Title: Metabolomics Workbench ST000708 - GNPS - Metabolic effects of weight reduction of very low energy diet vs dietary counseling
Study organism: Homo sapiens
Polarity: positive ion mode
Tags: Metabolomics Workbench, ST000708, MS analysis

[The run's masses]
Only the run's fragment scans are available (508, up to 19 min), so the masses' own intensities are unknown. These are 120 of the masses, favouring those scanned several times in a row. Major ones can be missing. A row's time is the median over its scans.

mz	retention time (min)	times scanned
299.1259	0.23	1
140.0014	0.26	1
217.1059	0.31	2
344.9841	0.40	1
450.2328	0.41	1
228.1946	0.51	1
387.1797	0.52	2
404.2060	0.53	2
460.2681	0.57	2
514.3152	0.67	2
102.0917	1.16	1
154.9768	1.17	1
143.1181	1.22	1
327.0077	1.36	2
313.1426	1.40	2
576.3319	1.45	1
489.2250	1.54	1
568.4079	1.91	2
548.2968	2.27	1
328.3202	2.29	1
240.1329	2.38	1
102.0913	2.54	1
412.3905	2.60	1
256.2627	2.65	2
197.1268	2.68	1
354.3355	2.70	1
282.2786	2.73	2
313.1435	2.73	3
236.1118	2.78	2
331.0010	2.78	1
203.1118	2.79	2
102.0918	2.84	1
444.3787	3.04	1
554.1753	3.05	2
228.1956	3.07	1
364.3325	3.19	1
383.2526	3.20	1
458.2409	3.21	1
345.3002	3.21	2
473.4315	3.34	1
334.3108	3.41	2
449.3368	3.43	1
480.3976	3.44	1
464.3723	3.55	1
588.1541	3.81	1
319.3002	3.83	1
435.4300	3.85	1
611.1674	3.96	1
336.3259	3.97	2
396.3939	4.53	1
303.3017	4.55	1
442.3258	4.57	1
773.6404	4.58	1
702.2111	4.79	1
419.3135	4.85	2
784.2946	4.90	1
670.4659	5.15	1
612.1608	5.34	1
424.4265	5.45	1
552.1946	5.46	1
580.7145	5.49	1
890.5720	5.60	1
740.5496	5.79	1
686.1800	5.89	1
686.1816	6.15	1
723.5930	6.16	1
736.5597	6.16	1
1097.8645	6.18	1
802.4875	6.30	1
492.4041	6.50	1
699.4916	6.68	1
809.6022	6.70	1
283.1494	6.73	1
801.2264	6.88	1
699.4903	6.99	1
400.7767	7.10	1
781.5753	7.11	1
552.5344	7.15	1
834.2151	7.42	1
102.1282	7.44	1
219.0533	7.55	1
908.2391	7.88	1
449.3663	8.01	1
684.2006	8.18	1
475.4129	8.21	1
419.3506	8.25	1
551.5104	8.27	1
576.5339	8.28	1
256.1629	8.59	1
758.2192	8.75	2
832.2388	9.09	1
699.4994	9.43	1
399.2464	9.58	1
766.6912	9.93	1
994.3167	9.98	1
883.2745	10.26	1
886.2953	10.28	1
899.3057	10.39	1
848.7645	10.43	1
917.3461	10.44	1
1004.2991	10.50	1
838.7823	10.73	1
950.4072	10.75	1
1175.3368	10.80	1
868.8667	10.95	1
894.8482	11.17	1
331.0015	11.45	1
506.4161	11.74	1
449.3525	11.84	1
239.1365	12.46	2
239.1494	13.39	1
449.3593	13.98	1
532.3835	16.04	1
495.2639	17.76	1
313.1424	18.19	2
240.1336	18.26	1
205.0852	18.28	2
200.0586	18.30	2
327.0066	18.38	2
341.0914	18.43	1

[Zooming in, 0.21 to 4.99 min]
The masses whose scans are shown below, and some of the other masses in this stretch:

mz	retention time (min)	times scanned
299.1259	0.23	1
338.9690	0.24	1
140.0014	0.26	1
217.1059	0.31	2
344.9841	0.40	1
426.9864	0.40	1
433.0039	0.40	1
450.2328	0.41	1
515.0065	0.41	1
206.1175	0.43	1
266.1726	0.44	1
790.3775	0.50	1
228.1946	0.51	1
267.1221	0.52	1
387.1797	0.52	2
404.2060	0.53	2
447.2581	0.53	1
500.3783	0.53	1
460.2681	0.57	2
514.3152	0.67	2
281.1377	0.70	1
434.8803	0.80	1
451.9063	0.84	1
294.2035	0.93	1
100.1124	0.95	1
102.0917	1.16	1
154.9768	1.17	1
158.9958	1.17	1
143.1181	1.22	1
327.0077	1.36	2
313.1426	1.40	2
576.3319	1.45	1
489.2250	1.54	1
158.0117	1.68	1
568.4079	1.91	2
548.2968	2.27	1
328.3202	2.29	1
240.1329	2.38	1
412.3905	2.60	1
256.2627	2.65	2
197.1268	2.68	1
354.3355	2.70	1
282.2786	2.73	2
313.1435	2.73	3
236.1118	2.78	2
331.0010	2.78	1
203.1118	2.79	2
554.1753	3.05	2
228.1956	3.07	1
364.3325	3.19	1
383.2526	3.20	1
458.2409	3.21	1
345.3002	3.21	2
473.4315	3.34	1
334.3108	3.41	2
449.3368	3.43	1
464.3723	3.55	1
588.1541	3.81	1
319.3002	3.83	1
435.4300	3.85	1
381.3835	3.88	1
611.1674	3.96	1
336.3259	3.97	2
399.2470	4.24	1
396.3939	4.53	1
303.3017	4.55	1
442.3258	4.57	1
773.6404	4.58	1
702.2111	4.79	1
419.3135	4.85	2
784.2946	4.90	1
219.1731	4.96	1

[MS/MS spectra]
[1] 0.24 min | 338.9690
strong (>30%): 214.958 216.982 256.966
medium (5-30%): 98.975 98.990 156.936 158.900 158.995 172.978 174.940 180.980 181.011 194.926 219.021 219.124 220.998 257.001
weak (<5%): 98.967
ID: Likely inorganic or metal-containing ion. Estimated probability 0.80.

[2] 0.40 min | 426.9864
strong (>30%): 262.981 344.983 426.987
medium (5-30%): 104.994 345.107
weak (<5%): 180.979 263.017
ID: Likely inorganic or metal-containing ion. Estimated probability 0.80.

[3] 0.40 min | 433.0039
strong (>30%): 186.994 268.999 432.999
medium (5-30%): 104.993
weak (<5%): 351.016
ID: Probably not a sample metabolite as such: salt cluster ion, C10H15O10Na6+. Estimated probability 0.83.

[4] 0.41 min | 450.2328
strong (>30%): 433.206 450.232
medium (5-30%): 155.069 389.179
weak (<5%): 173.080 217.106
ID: [M+NH4]+ of C20H32O10, probably 1,4,7,14,17,20-hexaoxacyclohexacosane-8,13,21,26-tetrone, O=C1CCCCC(=O)OCCOCCOC(=O)CCCCC(=O)OCCOCCO1. Estimated probability 0.74.
Structure candidates for C20H32O10 [M+NH4]+, most likely first: 74% 1,4,7,14,17,20-hexaoxacyclohexacosane-8,13,21,26-tetrone, O=C1CCCCC(=O)OCCOCCOC(=O)CCCCC(=O)OCCOCCO1; 26% something else
Assigned peaks: m/z 450.232 C20H36NO10+ precursor; m/z 433.206 C20H33O10+ (NH3 lost); m/z 389.179 C18H29O9+ (C2H7NO lost); m/z 217.106 C10H17O5+; m/z 155.069 C8H11O3+

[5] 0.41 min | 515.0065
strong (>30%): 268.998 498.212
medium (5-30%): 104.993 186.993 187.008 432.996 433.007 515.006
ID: Probably not a sample metabolite as such: salt cluster ion, C12H18O12Na7+. This scan alone may not settle the call. Estimated probability 0.90.

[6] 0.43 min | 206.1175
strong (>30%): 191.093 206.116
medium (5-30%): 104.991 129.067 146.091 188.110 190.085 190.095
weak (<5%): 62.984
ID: Ion C12H16NO2+, likely [M+H]+ of C12H15NO2; structure open.

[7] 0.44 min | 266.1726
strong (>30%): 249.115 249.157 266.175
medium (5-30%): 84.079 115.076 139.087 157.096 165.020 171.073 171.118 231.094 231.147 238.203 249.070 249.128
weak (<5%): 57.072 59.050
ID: By mass alone: 115.076 C6H11O2+.

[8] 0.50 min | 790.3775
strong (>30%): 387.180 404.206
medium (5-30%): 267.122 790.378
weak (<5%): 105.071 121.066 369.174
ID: Ion C44H56NO12+, likely [2M+NH4]+ of C22H26O6; structure open. Another ion of the same compound would help confirm this. Estimated probability 0.85.
Assigned peaks: m/z 790.378 C44H56NO12+ precursor; m/z 404.206 C22H30NO6+; m/z 387.180 C22H27O6+; m/z 267.122 C14H19O5+

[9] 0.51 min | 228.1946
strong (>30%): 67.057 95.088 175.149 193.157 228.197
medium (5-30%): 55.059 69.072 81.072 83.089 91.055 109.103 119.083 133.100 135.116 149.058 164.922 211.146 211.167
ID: Composition C13H26NO2+; not identified further. This scan alone may not settle the call.

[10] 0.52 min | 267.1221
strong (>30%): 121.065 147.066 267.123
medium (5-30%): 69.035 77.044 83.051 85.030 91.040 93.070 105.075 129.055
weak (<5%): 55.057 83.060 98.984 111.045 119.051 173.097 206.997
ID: Ion C14H19O5+, likely [M+H]+ of C14H18O5; structure open. This scan alone may not settle the call. Estimated probability 0.70.
Assigned peaks: m/z 267.123 C14H19O5+ precursor; m/z 147.066 C6H11O4+; m/z 129.055 C6H9O3+; m/z 121.065 C8H9O+; m/z 93.070 C7H9+; m/z 91.040 C3H7O3+

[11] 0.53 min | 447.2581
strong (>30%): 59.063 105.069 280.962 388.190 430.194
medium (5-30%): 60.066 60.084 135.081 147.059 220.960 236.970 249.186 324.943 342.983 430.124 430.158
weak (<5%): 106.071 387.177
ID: By mass alone: 135.081 C9H11O+, 105.069 C8H9+.

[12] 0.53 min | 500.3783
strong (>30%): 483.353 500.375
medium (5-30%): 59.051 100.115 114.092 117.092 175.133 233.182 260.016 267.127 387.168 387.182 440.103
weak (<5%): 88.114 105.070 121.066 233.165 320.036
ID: Neutral losses: NH3 to 483.353. By mass alone: 117.092 C6H13O2+, 114.092 C6H12NO+.

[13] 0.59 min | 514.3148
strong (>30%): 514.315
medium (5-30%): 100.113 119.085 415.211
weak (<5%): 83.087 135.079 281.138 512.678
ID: Formula candidates: C30H44NO6+, score 0.63. Assuming C30H44NO6+: assigned ions: 415.211 C24H31O6+, 281.138 C15H21O5+, 119.085 C9H11+, 100.113 C6H14N+.

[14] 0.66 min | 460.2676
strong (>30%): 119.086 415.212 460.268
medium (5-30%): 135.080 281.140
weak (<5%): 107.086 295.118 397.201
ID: Best ion formula, uncertain: C26H38NO6+. Estimated probability 0.59.
Assigned peaks: m/z 460.268 C26H38NO6+ precursor; m/z 415.212 C24H31O6+ (C2H7N lost); m/z 281.140 C18H19NO2+•; m/z 135.080 C9H11O+; m/z 119.086 C9H11+

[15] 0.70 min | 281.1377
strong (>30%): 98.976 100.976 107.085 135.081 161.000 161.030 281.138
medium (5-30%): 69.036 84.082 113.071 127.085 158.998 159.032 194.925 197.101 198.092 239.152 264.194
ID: Neutral losses: C6H10O4 to 135.081. By mass alone: 135.081 C9H11O+, 113.071 C5H9N2O+, 107.085 C8H11+.

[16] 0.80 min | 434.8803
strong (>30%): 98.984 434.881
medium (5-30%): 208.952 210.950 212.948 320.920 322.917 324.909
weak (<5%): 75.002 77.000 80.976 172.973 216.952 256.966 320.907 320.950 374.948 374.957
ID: Likely inorganic or metal-containing ion. Estimated probability 0.80.

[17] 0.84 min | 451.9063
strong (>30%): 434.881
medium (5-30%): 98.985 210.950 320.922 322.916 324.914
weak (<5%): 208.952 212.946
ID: Likely inorganic or metal-containing ion. Estimated probability 0.80.

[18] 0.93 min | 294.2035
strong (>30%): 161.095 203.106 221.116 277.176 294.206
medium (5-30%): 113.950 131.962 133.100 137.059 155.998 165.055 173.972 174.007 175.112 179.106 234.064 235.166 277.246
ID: Neutral losses: NH3 to 277.176.

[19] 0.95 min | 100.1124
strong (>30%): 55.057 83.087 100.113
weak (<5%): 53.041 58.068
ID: Composition C6H14N+; not identified further.

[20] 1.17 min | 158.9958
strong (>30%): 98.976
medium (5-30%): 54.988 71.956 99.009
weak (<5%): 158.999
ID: Likely inorganic or metal-containing ion. Estimated probability 0.80.

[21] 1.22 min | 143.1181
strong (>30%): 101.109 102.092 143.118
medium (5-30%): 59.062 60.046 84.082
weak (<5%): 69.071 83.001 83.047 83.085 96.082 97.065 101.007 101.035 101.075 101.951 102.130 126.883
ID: Best ion formula, uncertain: C7H15N2O+. This spectrum alone may not be enough to confirm it.

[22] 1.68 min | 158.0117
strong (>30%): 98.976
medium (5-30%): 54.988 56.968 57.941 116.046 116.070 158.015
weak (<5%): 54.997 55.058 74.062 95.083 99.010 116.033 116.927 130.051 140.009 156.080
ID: Likely inorganic or metal-containing ion. Estimated probability 0.80.

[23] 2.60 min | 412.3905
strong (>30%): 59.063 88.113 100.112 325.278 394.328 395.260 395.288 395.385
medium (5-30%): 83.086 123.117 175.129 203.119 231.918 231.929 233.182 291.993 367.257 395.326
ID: By mass alone: 123.117 C9H15+, 100.112 C6H14N+, 83.086 C6H11+.

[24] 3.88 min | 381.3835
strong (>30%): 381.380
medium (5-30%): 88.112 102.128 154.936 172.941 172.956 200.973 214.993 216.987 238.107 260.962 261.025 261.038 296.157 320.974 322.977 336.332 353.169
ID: By mass alone: 102.128 C6H16N+, 88.112 C5H14N+.

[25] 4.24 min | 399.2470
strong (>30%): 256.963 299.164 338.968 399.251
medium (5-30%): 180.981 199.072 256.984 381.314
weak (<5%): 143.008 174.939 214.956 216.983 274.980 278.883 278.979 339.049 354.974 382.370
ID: Best ion formula, uncertain: C18H40O7P+. This scan alone may not settle the call.

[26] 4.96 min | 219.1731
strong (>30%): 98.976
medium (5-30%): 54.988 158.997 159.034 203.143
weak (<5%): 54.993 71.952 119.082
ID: Best ion formula, uncertain: C15H23O+. This spectrum alone may not be enough to confirm it. Much of the strong signal is not assigned to this ion.

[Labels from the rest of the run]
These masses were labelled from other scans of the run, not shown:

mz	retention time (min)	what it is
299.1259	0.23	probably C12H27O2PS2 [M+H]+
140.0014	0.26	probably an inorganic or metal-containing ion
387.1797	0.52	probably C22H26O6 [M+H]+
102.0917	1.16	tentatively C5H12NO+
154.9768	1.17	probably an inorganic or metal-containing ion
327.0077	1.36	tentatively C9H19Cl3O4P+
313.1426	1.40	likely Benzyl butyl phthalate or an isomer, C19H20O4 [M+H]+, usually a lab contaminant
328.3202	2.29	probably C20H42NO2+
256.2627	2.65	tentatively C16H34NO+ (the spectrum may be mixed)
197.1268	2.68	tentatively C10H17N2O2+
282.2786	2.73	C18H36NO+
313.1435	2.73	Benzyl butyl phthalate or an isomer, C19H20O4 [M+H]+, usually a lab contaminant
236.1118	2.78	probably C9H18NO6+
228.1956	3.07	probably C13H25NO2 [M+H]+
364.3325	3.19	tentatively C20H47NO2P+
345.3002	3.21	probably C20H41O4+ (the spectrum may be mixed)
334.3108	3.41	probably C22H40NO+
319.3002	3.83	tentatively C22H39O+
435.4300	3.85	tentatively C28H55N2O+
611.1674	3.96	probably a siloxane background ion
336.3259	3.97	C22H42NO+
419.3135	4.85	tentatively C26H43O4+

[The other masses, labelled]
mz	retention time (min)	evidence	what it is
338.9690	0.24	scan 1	probably an inorganic or metal-containing ion
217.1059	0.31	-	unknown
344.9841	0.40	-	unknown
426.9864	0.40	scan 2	probably an inorganic or metal-containing ion
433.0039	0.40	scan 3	probably a salt cluster ion
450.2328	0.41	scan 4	likely 1,4,7,14,17,20-hexaoxacyclohexacosane-8,13,21,26-tetrone, C20H32O10 [M+NH4]+, usually a lab contaminant
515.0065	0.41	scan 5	probably a salt cluster ion
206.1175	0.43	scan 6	probably C12H15NO2 [M+H]+
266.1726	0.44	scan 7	unknown
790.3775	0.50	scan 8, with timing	probably [2M+NH4]+ of the molecule that gives 387.1797 (C22H26O6)
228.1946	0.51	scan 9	probably C13H26NO2+
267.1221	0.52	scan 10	probably C14H18O5 [M+H]+
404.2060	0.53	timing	probably [M+NH4]+ of the molecule that gives 387.1797 (C22H26O6)
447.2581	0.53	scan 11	unknown
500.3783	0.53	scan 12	unknown
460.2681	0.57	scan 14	tentatively C26H38NO6+
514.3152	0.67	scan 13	unknown
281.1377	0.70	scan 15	unknown
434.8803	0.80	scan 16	probably an inorganic or metal-containing ion
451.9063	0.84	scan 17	probably an inorganic or metal-containing ion
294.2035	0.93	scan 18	unknown
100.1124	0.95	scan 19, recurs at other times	probably C6H14N+ (perhaps background, or a peak's tail)
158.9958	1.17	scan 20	probably an inorganic or metal-containing ion
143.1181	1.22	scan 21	tentatively C7H15N2O+
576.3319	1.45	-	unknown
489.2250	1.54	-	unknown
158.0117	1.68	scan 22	probably an inorganic or metal-containing ion
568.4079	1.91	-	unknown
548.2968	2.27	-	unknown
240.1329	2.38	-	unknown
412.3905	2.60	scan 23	unknown
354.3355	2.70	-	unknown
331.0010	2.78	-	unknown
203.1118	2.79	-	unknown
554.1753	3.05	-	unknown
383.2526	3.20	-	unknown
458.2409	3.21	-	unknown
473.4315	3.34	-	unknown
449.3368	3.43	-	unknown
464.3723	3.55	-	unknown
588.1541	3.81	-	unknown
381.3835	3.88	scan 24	unknown
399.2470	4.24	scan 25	tentatively C18H40O7P+
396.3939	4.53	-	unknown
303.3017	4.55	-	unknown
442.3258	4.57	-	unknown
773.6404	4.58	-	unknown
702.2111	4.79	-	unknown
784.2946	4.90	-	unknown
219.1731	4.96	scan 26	tentatively C15H23O+ (the spectrum may be mixed)

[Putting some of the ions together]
- At 0.52 min, 3 masses probably come from one molecule, C22H26O6: 387.1797 [M+H]+, 404.2060 [M+NH4]+ and 790.3775 [2M+NH4]+.